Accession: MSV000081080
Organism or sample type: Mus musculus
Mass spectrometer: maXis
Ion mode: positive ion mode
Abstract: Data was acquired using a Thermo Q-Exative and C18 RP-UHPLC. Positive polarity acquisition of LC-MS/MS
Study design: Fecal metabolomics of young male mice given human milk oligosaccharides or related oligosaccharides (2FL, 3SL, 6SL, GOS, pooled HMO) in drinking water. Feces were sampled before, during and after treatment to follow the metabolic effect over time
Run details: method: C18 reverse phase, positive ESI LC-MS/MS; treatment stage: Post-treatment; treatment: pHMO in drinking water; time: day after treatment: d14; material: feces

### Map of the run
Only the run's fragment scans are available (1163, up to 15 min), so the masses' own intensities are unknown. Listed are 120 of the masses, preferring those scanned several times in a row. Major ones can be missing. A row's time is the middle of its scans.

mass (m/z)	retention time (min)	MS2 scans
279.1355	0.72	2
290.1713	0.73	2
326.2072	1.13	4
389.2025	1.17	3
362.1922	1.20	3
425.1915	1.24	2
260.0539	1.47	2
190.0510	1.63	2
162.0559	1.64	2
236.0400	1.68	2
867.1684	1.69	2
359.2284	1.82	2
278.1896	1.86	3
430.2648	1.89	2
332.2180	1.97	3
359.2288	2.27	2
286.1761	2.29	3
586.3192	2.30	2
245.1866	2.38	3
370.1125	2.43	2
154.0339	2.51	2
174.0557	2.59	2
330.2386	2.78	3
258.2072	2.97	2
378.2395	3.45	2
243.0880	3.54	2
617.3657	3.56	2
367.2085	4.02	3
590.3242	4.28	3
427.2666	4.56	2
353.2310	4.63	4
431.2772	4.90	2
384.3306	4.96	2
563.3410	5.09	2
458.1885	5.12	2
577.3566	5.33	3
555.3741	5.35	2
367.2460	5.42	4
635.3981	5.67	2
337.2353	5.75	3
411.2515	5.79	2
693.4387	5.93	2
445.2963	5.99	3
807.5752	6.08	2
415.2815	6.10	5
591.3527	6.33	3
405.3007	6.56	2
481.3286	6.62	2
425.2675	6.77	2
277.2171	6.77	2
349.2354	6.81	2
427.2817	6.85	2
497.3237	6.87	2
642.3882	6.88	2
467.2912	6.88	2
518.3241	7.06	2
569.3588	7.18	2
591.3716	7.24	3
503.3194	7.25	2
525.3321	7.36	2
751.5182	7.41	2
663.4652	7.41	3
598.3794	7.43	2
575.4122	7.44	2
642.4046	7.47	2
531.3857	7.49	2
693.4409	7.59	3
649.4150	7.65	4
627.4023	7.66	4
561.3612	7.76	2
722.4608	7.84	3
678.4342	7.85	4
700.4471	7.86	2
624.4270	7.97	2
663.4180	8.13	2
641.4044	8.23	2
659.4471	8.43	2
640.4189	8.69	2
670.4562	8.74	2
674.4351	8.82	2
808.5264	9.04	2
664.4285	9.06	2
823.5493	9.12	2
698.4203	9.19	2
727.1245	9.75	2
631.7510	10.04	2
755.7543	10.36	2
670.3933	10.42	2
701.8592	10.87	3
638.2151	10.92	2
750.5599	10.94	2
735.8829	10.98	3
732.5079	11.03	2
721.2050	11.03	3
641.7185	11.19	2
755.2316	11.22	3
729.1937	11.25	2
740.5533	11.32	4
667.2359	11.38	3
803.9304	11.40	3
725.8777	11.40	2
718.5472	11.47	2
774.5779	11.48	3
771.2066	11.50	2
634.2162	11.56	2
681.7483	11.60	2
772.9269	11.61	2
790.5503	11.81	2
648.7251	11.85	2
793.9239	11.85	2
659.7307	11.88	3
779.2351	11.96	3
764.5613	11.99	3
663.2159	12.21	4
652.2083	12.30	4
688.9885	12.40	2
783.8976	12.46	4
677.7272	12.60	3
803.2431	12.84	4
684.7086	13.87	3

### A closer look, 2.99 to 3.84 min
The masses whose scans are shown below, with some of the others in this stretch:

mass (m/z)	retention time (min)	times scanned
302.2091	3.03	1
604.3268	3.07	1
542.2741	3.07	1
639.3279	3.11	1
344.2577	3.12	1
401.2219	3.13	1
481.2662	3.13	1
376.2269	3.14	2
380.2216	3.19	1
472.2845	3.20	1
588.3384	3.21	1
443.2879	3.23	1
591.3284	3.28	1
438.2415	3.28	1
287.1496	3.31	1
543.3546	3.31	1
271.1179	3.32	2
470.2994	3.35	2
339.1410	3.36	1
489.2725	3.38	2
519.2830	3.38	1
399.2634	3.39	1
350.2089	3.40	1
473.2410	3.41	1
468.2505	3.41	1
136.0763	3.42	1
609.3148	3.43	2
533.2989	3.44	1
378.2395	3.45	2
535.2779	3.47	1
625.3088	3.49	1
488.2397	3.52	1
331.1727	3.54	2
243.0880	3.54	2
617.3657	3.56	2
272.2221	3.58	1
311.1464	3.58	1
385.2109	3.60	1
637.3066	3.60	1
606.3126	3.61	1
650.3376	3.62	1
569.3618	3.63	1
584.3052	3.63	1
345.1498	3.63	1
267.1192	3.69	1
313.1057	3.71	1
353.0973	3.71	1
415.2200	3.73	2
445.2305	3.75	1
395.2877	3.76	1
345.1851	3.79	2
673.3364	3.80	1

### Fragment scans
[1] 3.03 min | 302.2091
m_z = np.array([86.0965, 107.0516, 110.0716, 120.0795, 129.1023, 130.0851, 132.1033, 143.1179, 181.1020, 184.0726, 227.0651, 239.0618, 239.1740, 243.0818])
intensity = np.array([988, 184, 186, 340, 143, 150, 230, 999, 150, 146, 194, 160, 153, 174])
Tentative composition C14H28N3O4+. A better scan would help confirm this. Confidence 0.75.
Possible structures for C14H27N3O4 [M+H]+ (probability): Gly-Leu-Ile, CCC(C)C(NC(=O)C(CC(C)C)NC(=O)CN)C(=O)O: 0.10 | Gly-Ile-Ile, CCC(C)C(NC(=O)C(NC(=O)CN)C(C)CC)C(=O)O: 0.09 | Val-Ala-Ile, CCC(C)C(NC(=O)C(C)NC(=O)C(N)C(C)C)C(=O)O: 0.08 | Gly-Ile-Leu, CCC(C)C(NC(=O)CN)C(=O)NC(CC(C)C)C(=O)O: 0.05 | Ala-Val-Ile, CCC(C)C(NC(=O)C(NC(=O)C(C)N)C(C)C)C(=O)O: 0.04 | none of these: 0.64
Peaks: 86.0965 C5H12N+ | 110.0716 C5H8N3+ (loss of C9H20O4) | 120.0795 C8H10N+ | 129.1023 C6H13N2O+ (loss of C8H15NO3) | 130.0851 C6H12NO2+ (loss of C8H16N2O2) | 143.1179 C7H15N2O+ (loss of C7H13NO3) | 239.1740 C13H23N2O2+ (loss of CH5NO2)

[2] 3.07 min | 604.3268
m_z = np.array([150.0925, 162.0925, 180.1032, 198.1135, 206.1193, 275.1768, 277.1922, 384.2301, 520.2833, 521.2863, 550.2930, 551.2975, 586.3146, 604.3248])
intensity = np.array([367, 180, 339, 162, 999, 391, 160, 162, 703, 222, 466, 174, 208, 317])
Precursor loses H2O to 586.3146, 3 H2O to 550.2930. By mass alone: 150.0925 C9H12NO+.

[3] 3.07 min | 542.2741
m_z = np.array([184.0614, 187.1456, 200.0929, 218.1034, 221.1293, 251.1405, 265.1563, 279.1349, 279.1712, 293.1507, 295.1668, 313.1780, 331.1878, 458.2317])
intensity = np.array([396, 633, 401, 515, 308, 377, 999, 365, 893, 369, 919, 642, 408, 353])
Likely formula C25H39N3O10 ([M+H]+, ion C25H40N3O10+). Confidence 0.95. Class: Carboxylic acids and derivatives.
Possible structures for C25H39N3O10 [M+H]+ (probability): CC(C)CC(NC(=O)C(NCC(=O)C(O)C(O)C(O)CO)C(C)O)C(=O)NC(Cc1ccccc1)C(=O)O (in silico): 0.18 | CCC(C)C(NC(=O)C(NCC(=O)C(O)C(O)C(O)CO)C(C)O)C(=O)NC(Cc1ccccc1)C(=O)O (in silico): 0.03 | none of these: 0.79
Peaks: 184.0614 C8H10NO4+ | 200.0929 C9H14NO4+ | 218.1034 C9H16NO5+ | 221.1293 C12H17N2O2+ | 251.1405 C13H19N2O3+ | 265.1563 C14H21N2O3+ | 279.1349 C14H19N2O4+ | 279.1712 C15H23N2O3+ | 293.1507 C15H21N2O4+ | 458.2317 C24H32N3O6+

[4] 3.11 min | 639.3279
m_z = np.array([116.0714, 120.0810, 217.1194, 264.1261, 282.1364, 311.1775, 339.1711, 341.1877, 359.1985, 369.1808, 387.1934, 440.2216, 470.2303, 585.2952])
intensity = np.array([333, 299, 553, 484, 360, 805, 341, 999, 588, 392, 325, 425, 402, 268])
Likely formula C30H46N4O11 ([M+H]+, ion C30H47N4O11+). Confidence 0.89.
Possible structures for C30H46N4O11 [M+H]+ (probability): CC(C)CC(NC(=O)C(Cc1ccccc1)NCC(=O)C(O)C(O)C(O)CO)C(=O)NC(C(=O)N1CCCC1C(=O)O)C(C)O (in silico): 0.12 | none of these: 0.88
Peaks: 116.0714 C5H10NO2+ | 120.0810 C8H10N+ | 217.1194 C9H17N2O4+ | 339.1711 C20H23N2O3+ | 359.1985 C20H27N2O4+ | 369.1808 C21H25N2O4+ | 387.1934 C21H27N2O5+ | 440.2216 C17H34N3O10+ (loss of C13H13NO) | 585.2952 C30H41N4O8+ (loss of 3 H2O)

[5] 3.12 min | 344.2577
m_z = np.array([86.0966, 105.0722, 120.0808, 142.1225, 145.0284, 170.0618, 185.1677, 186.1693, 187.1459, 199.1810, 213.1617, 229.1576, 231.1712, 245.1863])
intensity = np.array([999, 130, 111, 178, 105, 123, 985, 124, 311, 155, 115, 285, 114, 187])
By mass alone: 120.0808 C8H10N+, 86.0966 C5H12N+.

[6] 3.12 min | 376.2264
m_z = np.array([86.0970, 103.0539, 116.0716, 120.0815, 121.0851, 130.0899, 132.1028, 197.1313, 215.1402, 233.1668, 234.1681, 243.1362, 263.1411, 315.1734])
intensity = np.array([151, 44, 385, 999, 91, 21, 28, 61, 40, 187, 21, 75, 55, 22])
[M+H]+ of C20H29N3O4; a weak lead is Leu-Phe-Pro, CC(C)CC(N)C(=O)NC(Cc1ccccc1)C(=O)N1CCCC1C(=O)O or something close to it. Confidence 0.52.
Possible structures for C20H29N3O4 [M+H]+ (probability): Leu-Phe-Pro, CC(C)CC(N)C(=O)NC(Cc1ccccc1)C(=O)N1CCCC1C(=O)O: 0.25 | Ile-Phe-Pro, CCC(C)C(N)C(=O)NC(Cc1ccccc1)C(=O)N1CCCC1C(=O)O: 0.09 | Phe-Leu-Pro, CC(C)CC(NC(=O)C(N)Cc1ccccc1)C(=O)N1CCCC1C(=O)O: 0.04 | Phe-Ile-Pro, CCC(C)C(NC(=O)C(N)Cc1ccccc1)C(=O)N1CCCC1C(=O)O: 0.04 | none of these: 0.58
Peaks: 86.0970 C5H12N+ | 103.0539 C8H7+ | 116.0716 C5H10NO2+ | 120.0815 C8H10N+ | 197.1313 C15H17+ (loss of C5H13N3O4) | 215.1402 C10H19N2O3+ (loss of C10H11NO)

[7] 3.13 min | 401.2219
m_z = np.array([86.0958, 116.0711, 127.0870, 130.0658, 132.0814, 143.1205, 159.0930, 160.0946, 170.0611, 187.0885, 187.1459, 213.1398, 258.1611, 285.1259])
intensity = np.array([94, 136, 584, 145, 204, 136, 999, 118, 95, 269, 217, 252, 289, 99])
[M+H]+ of C21H28N4O4; a weak lead is CC(C)C(NC(=O)C(N)Cc1c[nH]c2ccccc12)C(=O)N1CCCC1C(=O)O or something close to it. Confidence 0.70. Class: Carboxylic acids and derivatives.
Peaks: 86.0958 C5H12N+ | 116.0711 C5H10NO2+ | 127.0870 C6H11N2O+ | 130.0658 C9H8N+ | 132.0814 C9H10N+ | 159.0930 C10H11N2+ | 170.0611 C11H8NO+ | 213.1398 C14H17N2+ (loss of C7H12N2O4) | 258.1611 C15H20N3O+ (loss of C6H9NO3)

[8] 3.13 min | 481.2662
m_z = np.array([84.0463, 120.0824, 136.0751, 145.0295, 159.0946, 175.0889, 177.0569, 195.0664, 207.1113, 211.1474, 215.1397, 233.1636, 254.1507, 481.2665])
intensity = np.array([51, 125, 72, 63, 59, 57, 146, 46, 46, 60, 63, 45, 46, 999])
No confident match or formula.

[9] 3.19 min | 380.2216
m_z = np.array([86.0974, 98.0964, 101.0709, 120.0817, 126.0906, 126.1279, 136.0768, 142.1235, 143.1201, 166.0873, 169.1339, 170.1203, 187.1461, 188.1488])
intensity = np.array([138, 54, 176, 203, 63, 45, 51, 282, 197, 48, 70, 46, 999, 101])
Ion formula C19H30N3O5+; adduct and structure open. Some main peaks are unassigned, so the spectrum may be mixed.

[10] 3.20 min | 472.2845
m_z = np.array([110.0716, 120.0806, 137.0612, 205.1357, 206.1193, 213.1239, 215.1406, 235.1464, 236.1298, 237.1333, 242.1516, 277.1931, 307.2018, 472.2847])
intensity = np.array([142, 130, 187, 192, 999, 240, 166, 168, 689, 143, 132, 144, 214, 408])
Tentative composition C26H38N3O5+. A better scan would help confirm this. Confidence 0.78.
Possible structures for C26H37N3O5 [M+H]+ (probability): COc1cc(CCC(=O)NCCCCNCCCNC(=O)CCc2ccc(O)cc2)ccc1O (in silico): 0.12 | none of these: 0.88
Peaks: 110.0716 C5H8N3+ | 120.0806 C8H10N+ | 213.1239 C10H17N2O3+ | 215.1406 C10H19N2O3+ | 235.1464 C18H19+ | 236.1298 C13H18NO3+ | 307.2018 C17H27N2O3+ (loss of C9H11NO2) | 472.2847 precursor

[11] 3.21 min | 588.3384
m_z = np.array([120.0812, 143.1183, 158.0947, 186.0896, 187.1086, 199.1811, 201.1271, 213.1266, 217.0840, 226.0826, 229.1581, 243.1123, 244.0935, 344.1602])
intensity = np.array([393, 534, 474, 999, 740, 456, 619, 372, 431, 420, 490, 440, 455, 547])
By mass alone: 120.0812 C8H10N+.

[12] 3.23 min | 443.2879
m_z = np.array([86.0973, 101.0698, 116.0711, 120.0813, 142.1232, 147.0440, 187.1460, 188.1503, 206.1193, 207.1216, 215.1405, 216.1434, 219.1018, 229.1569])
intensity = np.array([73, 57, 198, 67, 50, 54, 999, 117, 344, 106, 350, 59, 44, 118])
Likely formula C21H38N4O6 ([M+H]+, ion C21H39N4O6+).

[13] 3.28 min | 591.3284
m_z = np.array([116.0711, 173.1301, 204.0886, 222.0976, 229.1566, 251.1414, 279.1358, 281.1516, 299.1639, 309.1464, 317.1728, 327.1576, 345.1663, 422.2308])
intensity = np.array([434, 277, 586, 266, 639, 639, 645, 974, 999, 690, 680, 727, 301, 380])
Likely formula C26H46N4O11 ([M+H]+, ion C26H47N4O11+). Confidence 0.73.
Peaks: 116.0711 C5H10NO2+ | 222.0976 C8H16NO6+ | 299.1639 C19H23O3+ | 327.1576 C15H23N2O6+ | 345.1663 C15H25N2O7+

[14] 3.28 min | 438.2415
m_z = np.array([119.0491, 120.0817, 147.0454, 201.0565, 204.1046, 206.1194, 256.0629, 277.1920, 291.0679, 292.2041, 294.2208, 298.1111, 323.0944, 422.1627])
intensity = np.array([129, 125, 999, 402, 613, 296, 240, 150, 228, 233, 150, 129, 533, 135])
Tentative composition C25H32N3O4+. A better scan would help confirm this.

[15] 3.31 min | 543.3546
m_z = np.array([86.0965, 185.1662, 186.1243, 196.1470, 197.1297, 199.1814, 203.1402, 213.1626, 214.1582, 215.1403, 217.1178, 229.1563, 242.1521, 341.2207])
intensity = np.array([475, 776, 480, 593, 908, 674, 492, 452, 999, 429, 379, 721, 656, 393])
By mass alone: 86.0965 C5H12N+.

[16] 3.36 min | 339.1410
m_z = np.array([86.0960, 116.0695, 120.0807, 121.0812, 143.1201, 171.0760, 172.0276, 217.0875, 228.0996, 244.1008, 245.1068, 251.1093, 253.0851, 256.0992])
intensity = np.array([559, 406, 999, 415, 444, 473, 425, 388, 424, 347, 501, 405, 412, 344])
By mass alone: 120.0807 C8H10N+, 116.0695 C5H10NO2+, 86.0960 C5H12N+.

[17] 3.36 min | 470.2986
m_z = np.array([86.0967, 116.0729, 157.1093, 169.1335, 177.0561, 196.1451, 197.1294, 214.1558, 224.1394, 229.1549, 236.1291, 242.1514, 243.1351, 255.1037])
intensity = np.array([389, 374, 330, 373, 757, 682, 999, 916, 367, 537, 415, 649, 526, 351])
Likely formula C22H39N5O6 ([M+H]+, ion C22H40N5O6+). Confidence 0.85.
Possible structures for C22H39N5O6 [M+H]+ (probability): Gln-Leu-Leu-Pro, CC(C)CC(NC(=O)C(N)CCC(N)=O)C(=O)NC(CC(C)C)C(=O)N1CCCC1C(=O)O: 0.07 | CCC(C)C(NC(=O)C(N)CCC(N)=O)C(=O)NC(CC(C)C)C(=O)N1CCCC1C(=O)O (in silico): 0.03 | none of these: 0.90
Peaks: 86.0967 C5H12N+ | 157.1093 C6H13N4O+ | 169.1335 C9H17N2O+ | 196.1451 C10H18N3O+ | 197.1294 C10H17N2O2+ | 214.1558 C10H20N3O2+ | 224.1394 C11H18N3O2+ | 229.1549 C11H21N2O3+ | 236.1291 C13H18NO3+ | 243.1351 C11H19N2O4+

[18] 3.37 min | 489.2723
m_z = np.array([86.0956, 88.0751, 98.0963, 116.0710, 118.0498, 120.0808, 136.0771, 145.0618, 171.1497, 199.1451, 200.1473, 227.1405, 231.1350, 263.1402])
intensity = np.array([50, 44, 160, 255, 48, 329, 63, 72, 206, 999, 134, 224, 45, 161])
Tentative composition C25H37N4O6+. Confidence 0.54.
Peaks: 86.0956 C5H12N+ | 88.0751 C4H10NO+ | 98.0963 C6H12N+ | 116.0710 C5H10NO2+ | 118.0498 C4H8NO3+ | 120.0808 C8H10N+ | 145.0618 C5H9N2O3+ | 171.1497 C9H19N2O+ | 199.1451 C10H19N2O2+ | 227.1405 C11H19N2O3+ | 231.1350 C10H19N2O4+ | 263.1402 C14H19N2O3+

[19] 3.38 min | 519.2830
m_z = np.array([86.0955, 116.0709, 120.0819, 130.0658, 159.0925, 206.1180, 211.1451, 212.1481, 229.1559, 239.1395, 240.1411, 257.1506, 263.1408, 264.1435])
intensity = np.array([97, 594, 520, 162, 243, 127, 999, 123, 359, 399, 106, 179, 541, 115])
Likely formula C26H38N4O7 ([M+H]+, ion C26H39N4O7+). Confidence 0.88.
Peaks: 86.0955 C5H12N+ | 116.0709 C5H10NO2+ | 120.0819 C8H10N+ | 130.0658 C9H8N+ | 159.0925 C10H11N2+ | 206.1180 C12H16NO2+ | 211.1451 C11H19N2O2+ | 229.1559 C11H21N2O3+ | 239.1395 C12H19N2O3+ | 257.1506 C12H21N2O4+

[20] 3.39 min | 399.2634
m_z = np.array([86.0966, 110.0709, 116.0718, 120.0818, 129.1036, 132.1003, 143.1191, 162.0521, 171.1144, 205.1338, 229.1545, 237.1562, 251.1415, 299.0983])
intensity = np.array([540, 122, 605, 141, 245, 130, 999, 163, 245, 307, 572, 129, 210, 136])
By mass alone: 143.1191 C7H15N2O+, 120.0818 C8H10N+, 116.0718 C5H10NO2+, 86.0966 C5H12N+.

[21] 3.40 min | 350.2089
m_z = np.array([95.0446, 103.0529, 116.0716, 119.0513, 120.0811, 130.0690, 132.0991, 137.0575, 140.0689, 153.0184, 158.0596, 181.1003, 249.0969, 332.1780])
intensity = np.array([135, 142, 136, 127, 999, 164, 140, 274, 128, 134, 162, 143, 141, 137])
By mass alone: 120.0811 C8H10N+, 116.0716 C5H10NO2+.

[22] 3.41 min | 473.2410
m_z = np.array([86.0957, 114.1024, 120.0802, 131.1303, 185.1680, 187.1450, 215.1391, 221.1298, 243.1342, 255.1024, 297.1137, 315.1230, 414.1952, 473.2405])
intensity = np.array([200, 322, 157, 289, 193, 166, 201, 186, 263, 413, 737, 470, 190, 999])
Tentative composition C24H33N4O6+. Confidence 0.65.
Peaks: 86.0957 C5H12N+ | 114.1024 C5H12N3+ | 120.0802 C8H10N+ | 187.1450 C9H19N2O2+ | 215.1391 C10H19N2O3+ | 221.1298 C12H17N2O2+ | 243.1342 C11H19N2O4+ | 255.1024 C16H15O3+ | 297.1137 C18H17O4+ (loss of C6H16N4O2) | 315.1230 C18H19O5+ (loss of C6H14N4O) | 473.2405 precursor

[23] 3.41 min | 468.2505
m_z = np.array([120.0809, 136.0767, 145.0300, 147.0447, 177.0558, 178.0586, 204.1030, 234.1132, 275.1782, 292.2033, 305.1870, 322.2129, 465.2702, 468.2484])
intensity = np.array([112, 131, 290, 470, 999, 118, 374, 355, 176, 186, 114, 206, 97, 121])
[M+H]+ of C26H33N3O5; a weak lead is COc1cc(C=CC(=O)NCCCCNCCCNC(=O)C=Cc2ccc(O)cc2)ccc1O or something close to it. Confidence 0.52.
Possible structures for C26H33N3O5 [M+H]+ (probability): COc1cc(C=CC(=O)NCCCCNCCCNC(=O)C=Cc2ccc(O)cc2)ccc1O: 0.06 | COc1cc(C=CC(=O)NCCCNCCCCNC(=O)C=Cc2ccc(O)cc2)ccc1O: 0.05 | COc1cc(C=CC(=O)N(CCCCN)CCCNC(=O)C=Cc2ccc(O)cc2)ccc1O: 0.04 | COc1cc(C=CC(=O)N(CCCN)CCCCNC(=O)C=Cc2ccc(O)cc2)ccc1O: 0.04 | COc1cc(C=CC(=O)NCCCN(CCCCN)C(=O)C=Cc2ccc(O)cc2)ccc1O: 0.03 | none of these: 0.78
Peaks: 120.0809 C8H10N+ | 136.0767 C8H10NO+ | 147.0447 C9H7O2+ | 177.0558 C10H9O3+ | 204.1030 C12H14NO2+ | 234.1132 C13H16NO3+ | 275.1782 C21H23+ (loss of C5H11N3O5) | 305.1870 C17H25N2O3+ (loss of C9H9NO2) | 322.2129 C17H28N3O3+ (loss of C9H6O2) | 468.2484 precursor

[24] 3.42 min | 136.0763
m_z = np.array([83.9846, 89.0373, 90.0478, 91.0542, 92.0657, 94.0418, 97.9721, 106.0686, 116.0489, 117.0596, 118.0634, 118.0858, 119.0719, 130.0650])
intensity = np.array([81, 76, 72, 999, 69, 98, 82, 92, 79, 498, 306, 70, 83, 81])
Ion formula C8H10NO+; adduct and structure open. Confidence 0.99.
Peaks: 89.0373 C7H5+ (loss of CH5NO) | 91.0542 C7H7+ (loss of CH3NO)

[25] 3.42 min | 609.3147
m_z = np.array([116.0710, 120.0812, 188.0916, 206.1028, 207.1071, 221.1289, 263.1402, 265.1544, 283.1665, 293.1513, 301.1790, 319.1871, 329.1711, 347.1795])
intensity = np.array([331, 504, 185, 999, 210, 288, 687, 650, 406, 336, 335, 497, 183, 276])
Likely formula C29H44N4O10 ([M+H]+, ion C29H45N4O10+). Confidence 0.90. Class: Carboxylic acids and derivatives.
Peaks: 116.0710 C5H10NO2+ | 120.0812 C8H10N+ | 188.0916 C8H14NO4+ | 206.1028 C8H16NO5+ | 221.1289 C12H17N2O2+ | 263.1402 C14H19N2O3+ | 265.1544 C14H21N2O3+ | 283.1665 C14H23N2O4+ | 301.1790 C19H25O3+ | 319.1871 C14H27N2O6+ | 329.1711 C15H25N2O6+

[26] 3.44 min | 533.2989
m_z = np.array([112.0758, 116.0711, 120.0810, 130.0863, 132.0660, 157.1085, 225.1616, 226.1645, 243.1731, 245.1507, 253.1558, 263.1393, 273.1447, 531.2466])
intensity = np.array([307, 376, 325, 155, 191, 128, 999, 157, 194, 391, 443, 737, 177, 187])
Likely formula C27H40N4O7 ([M+H]+, ion C27H41N4O7+). Confidence 0.89.
Peaks: 112.0758 C6H10NO+ | 116.0711 C5H10NO2+ | 120.0810 C8H10N+ | 130.0863 C6H12NO2+ | 132.0660 C5H10NO3+ | 157.1085 C6H13N4O+ | 243.1731 C17H23O+ | 245.1507 C11H21N2O4+ | 253.1558 C13H21N2O3+ | 263.1393 C14H19N2O3+ | 273.1447 C12H21N2O5+

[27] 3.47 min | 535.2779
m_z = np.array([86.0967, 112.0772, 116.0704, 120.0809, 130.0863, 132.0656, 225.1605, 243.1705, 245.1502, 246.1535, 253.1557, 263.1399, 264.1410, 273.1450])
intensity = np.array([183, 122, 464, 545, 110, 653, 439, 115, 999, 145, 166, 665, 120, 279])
Likely formula C26H38N4O8 ([M+H]+, ion C26H39N4O8+). Confidence 0.92.
Peaks: 86.0967 C5H12N+ | 116.0704 C5H10NO2+ | 120.0809 C8H10N+ | 130.0863 C6H12NO2+ | 132.0656 C5H10NO3+ | 225.1605 C12H21N2O2+ | 243.1705 C12H23N2O3+ | 245.1502 C11H21N2O4+ | 253.1557 C13H21N2O3+ | 263.1399 C14H19N2O3+ | 273.1450 C12H21N2O5+

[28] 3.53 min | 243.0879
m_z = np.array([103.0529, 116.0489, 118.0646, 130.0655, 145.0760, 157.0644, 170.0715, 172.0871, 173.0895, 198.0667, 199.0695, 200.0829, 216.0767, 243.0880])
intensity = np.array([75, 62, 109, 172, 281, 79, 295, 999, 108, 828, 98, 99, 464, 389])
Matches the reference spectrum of lumichrome. Formula C12H10N4O2, ion [M+H]+, structure Cc1cc2nc3[nH]c(=O)[nH]c(=O)c3nc2cc1C. (Pteridines and derivatives).
Peaks: 103.0529 C8H7+ (loss of C4H4N4O2) | 118.0646 C8H8N+ (loss of C4H3N3O2) | 130.0655 C9H8N+ (loss of C3H3N3O2) | 145.0760 C9H9N2+ (loss of C3H2N2O2) | 170.0715 C10H8N3+ (loss of C2H3NO2) | 172.0871 C10H10N3+ (loss of C2HNO2) | 198.0667 C11H8N3O+ (loss of CH3NO) | 200.0829 C11H10N3O+ (loss of HNCO) | 216.0767 C11H10N3O2+ (loss of HCN) | 243.0880 precursor

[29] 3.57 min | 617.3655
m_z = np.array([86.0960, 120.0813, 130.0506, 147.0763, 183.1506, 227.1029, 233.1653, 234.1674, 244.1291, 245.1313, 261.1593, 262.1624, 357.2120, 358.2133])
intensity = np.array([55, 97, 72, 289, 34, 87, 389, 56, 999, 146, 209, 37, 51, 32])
Likely formula C31H48N6O7 ([M+H]+, ion C31H49N6O7+). Confidence 0.96.
Peaks: 86.0960 C5H12N+ | 120.0813 C8H10N+ | 130.0506 C5H8NO3+ | 147.0763 C5H11N2O3+ | 233.1653 C14H21N2O+ | 244.1291 C10H18N3O4+ | 261.1593 C15H21N2O2+

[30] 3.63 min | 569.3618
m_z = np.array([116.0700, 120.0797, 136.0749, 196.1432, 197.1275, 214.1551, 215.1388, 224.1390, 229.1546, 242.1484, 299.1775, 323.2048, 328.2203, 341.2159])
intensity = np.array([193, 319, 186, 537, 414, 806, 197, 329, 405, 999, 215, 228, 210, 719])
Likely formula C27H48N6O7 ([M+H]+, ion C27H49N6O7+). Confidence 0.93.
Peaks: 116.0700 C5H10NO2+ | 120.0797 C8H10N+ | 136.0749 C8H10NO+ | 197.1275 C10H17N2O2+ | 214.1551 C10H20N3O2+ | 215.1388 C10H19N2O3+ | 224.1390 C11H18N3O2+ | 229.1546 C11H21N2O3+

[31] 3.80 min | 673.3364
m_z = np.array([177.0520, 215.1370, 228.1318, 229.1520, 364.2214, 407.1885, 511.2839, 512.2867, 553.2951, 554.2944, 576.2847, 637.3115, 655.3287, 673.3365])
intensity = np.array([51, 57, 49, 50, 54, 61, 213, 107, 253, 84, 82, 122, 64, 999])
Precursor loses H2O to 655.3287, 2 H2O to 637.3115, C6H10O5 to 511.2839.

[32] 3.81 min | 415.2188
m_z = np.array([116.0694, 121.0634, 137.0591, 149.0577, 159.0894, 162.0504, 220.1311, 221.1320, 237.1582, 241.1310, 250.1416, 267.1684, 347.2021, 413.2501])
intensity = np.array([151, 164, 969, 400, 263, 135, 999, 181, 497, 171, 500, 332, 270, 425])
By mass alone: 116.0694 C5H10NO2+.

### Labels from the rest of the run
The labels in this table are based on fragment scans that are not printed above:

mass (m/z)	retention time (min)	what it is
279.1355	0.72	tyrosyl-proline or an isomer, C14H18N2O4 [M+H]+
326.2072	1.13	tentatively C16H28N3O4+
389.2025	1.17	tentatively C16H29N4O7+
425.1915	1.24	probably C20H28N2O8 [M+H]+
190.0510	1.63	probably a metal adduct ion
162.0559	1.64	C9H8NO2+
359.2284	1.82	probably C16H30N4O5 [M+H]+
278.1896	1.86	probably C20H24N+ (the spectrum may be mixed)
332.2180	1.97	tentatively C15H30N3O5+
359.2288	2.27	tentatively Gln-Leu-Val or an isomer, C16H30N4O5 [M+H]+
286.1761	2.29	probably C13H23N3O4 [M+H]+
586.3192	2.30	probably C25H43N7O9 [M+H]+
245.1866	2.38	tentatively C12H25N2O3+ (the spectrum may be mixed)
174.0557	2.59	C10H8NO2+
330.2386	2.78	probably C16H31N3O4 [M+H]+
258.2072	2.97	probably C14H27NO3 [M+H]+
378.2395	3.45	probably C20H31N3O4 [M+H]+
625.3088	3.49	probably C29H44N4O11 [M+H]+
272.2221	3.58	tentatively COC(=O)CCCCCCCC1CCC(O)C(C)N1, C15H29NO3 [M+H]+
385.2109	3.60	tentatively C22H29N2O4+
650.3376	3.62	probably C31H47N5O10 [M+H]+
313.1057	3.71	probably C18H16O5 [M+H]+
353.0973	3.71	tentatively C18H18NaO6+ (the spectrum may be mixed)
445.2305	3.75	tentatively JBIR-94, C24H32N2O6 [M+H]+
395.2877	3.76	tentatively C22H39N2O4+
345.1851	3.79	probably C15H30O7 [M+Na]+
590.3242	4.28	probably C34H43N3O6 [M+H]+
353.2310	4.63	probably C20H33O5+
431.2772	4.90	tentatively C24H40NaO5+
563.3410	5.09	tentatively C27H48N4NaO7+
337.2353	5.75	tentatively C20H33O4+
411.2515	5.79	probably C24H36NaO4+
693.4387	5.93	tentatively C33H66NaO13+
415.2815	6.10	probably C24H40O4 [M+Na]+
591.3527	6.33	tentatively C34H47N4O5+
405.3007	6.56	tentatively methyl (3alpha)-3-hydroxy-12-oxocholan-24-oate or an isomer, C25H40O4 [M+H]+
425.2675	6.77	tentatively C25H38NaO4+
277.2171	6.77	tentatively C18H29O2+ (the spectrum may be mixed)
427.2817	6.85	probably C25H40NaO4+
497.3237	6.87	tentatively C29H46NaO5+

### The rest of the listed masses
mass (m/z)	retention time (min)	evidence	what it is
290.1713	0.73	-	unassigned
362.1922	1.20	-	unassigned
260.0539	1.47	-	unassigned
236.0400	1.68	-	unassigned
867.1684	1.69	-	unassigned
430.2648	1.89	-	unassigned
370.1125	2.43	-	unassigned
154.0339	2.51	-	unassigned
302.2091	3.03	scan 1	tentatively C14H28N3O4+
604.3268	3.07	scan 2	unassigned
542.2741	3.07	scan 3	probably C25H39N3O10 [M+H]+
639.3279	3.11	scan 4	probably C30H46N4O11 [M+H]+
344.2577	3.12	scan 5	unassigned
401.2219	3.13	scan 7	tentatively CC(C)C(NC(=O)C(N)Cc1c[nH]c2ccccc12)C(=O)N1CCCC1C(=O)O or an isomer, C21H28N4O4 [M+H]+
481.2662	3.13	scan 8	unassigned
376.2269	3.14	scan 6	tentatively Leu-Phe-Pro or an isomer, C20H29N3O4 [M+H]+
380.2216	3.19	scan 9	probably C19H30N3O5+ (the spectrum may be mixed)
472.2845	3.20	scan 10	tentatively C26H38N3O5+
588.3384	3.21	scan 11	unassigned
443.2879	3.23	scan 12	probably C21H38N4O6 [M+H]+
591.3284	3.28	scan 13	probably C26H46N4O11 [M+H]+
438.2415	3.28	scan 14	tentatively C25H32N3O4+
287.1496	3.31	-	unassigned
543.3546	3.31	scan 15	unassigned
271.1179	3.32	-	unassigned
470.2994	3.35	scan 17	probably C22H39N5O6 [M+H]+
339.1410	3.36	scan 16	unassigned
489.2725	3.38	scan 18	tentatively C25H37N4O6+
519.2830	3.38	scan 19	probably C26H38N4O7 [M+H]+
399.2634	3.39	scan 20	unassigned
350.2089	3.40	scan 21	unassigned
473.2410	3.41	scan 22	tentatively C24H33N4O6+
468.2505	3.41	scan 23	tentatively COc1cc(C=CC(=O)NCCCCNCCCNC(=O)C=Cc2ccc(O)cc2)ccc1O or an isomer, C26H33N3O5 [M+H]+
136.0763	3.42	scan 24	C8H10NO+
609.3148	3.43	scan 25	probably C29H44N4O10 [M+H]+
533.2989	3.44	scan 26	probably C27H40N4O7 [M+H]+
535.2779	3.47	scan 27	probably C26H38N4O8 [M+H]+
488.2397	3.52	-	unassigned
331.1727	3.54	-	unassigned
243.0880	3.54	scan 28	putatively lumichrome, C12H10N4O2 [M+H]+
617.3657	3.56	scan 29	probably C31H48N6O7 [M+H]+
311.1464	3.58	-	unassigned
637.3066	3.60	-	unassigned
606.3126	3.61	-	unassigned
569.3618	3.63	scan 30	probably C27H48N6O7 [M+H]+
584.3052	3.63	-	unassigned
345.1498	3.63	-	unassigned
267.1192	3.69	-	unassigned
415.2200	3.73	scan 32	unassigned
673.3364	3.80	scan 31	unassigned
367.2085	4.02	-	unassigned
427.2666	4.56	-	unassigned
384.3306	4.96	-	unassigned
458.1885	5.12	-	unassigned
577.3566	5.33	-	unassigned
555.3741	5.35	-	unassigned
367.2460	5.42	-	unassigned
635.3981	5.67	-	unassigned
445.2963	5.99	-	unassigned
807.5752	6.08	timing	probably [2M+Na]+ of the molecule that gives 415.2815 (C24H40O4)
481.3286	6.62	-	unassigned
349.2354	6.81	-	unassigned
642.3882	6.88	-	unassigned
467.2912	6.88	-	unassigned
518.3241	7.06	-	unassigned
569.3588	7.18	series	probably a PEG-type polymer or detergent, in a series 44.026 Da apart in neutral mass
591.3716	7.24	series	probably a PEG-type polymer or detergent, in a series 44.026 Da apart in neutral mass
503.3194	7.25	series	probably a PEG-type polymer or detergent, in a series 44.026 Da apart in neutral mass
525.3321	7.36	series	probably a PEG-type polymer or detergent, in a series 44.026 Da apart in neutral mass
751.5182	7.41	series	probably a PEG-type polymer or detergent, in a series 44.026 Da apart in neutral mass
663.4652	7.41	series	probably a PEG-type polymer or detergent, in a series 44.026 Da apart in neutral mass
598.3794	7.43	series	probably a PEG-type polymer or detergent, in a series 44.026 Da apart in neutral mass
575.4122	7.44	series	probably a PEG-type polymer or detergent, in a series 44.026 Da apart in neutral mass
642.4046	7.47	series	probably a PEG-type polymer or detergent, in a series 44.026 Da apart in neutral mass
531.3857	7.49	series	probably a PEG-type polymer or detergent, in a series 44.026 Da apart in neutral mass
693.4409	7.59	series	probably a PEG-type polymer or detergent, in a series 44.026 Da apart in neutral mass
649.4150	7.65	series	probably a PEG-type polymer or detergent, in a series 44.026 Da apart in neutral mass
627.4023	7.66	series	probably a PEG-type polymer or detergent, in a series 44.026 Da apart in neutral mass
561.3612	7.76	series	probably a PEG-type polymer or detergent, in a series 44.026 Da apart in neutral mass
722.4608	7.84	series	probably a PEG-type polymer or detergent, in a series 44.026 Da apart in neutral mass
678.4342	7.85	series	probably a PEG-type polymer or detergent, in a series 44.026 Da apart in neutral mass
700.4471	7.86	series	probably a PEG-type polymer or detergent, in a series 44.026 Da apart in neutral mass
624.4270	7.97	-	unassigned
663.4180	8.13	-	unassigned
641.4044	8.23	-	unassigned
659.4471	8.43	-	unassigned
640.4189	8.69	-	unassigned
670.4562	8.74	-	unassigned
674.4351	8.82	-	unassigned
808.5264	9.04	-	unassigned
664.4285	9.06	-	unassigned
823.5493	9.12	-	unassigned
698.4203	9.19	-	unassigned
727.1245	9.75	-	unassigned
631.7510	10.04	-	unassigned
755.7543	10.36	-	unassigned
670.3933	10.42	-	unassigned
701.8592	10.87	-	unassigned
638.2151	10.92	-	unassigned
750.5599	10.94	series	probably a PEG-type polymer or detergent, in a series 44.026 Da apart in neutral mass
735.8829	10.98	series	probably a PEG-type polymer or detergent, in a series 44.026 Da apart in neutral mass
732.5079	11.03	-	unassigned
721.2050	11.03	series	probably a PEG-type polymer or detergent, in a series 44.026 Da apart in neutral mass
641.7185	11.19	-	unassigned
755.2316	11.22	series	probably a PEG-type polymer or detergent, in a series 44.026 Da apart in neutral mass
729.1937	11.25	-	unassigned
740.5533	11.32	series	probably a PEG-type polymer or detergent, in a series 44.026 Da apart in neutral mass
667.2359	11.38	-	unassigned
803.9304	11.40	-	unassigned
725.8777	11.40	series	probably a PEG-type polymer or detergent, in a series 44.026 Da apart in neutral mass
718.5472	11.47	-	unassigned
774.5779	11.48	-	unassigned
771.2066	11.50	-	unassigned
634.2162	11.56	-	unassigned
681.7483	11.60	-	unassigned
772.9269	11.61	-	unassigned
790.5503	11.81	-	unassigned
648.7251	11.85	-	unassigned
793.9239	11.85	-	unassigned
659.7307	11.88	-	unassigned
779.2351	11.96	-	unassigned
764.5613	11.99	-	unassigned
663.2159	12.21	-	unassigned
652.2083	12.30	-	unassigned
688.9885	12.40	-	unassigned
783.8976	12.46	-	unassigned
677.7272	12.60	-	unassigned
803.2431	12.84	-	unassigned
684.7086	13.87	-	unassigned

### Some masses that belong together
- At 6.10 min, 2 masses probably come from one molecule, C24H40O4: 415.2815 [M+Na]+ and 807.5752 [2M+Na]+.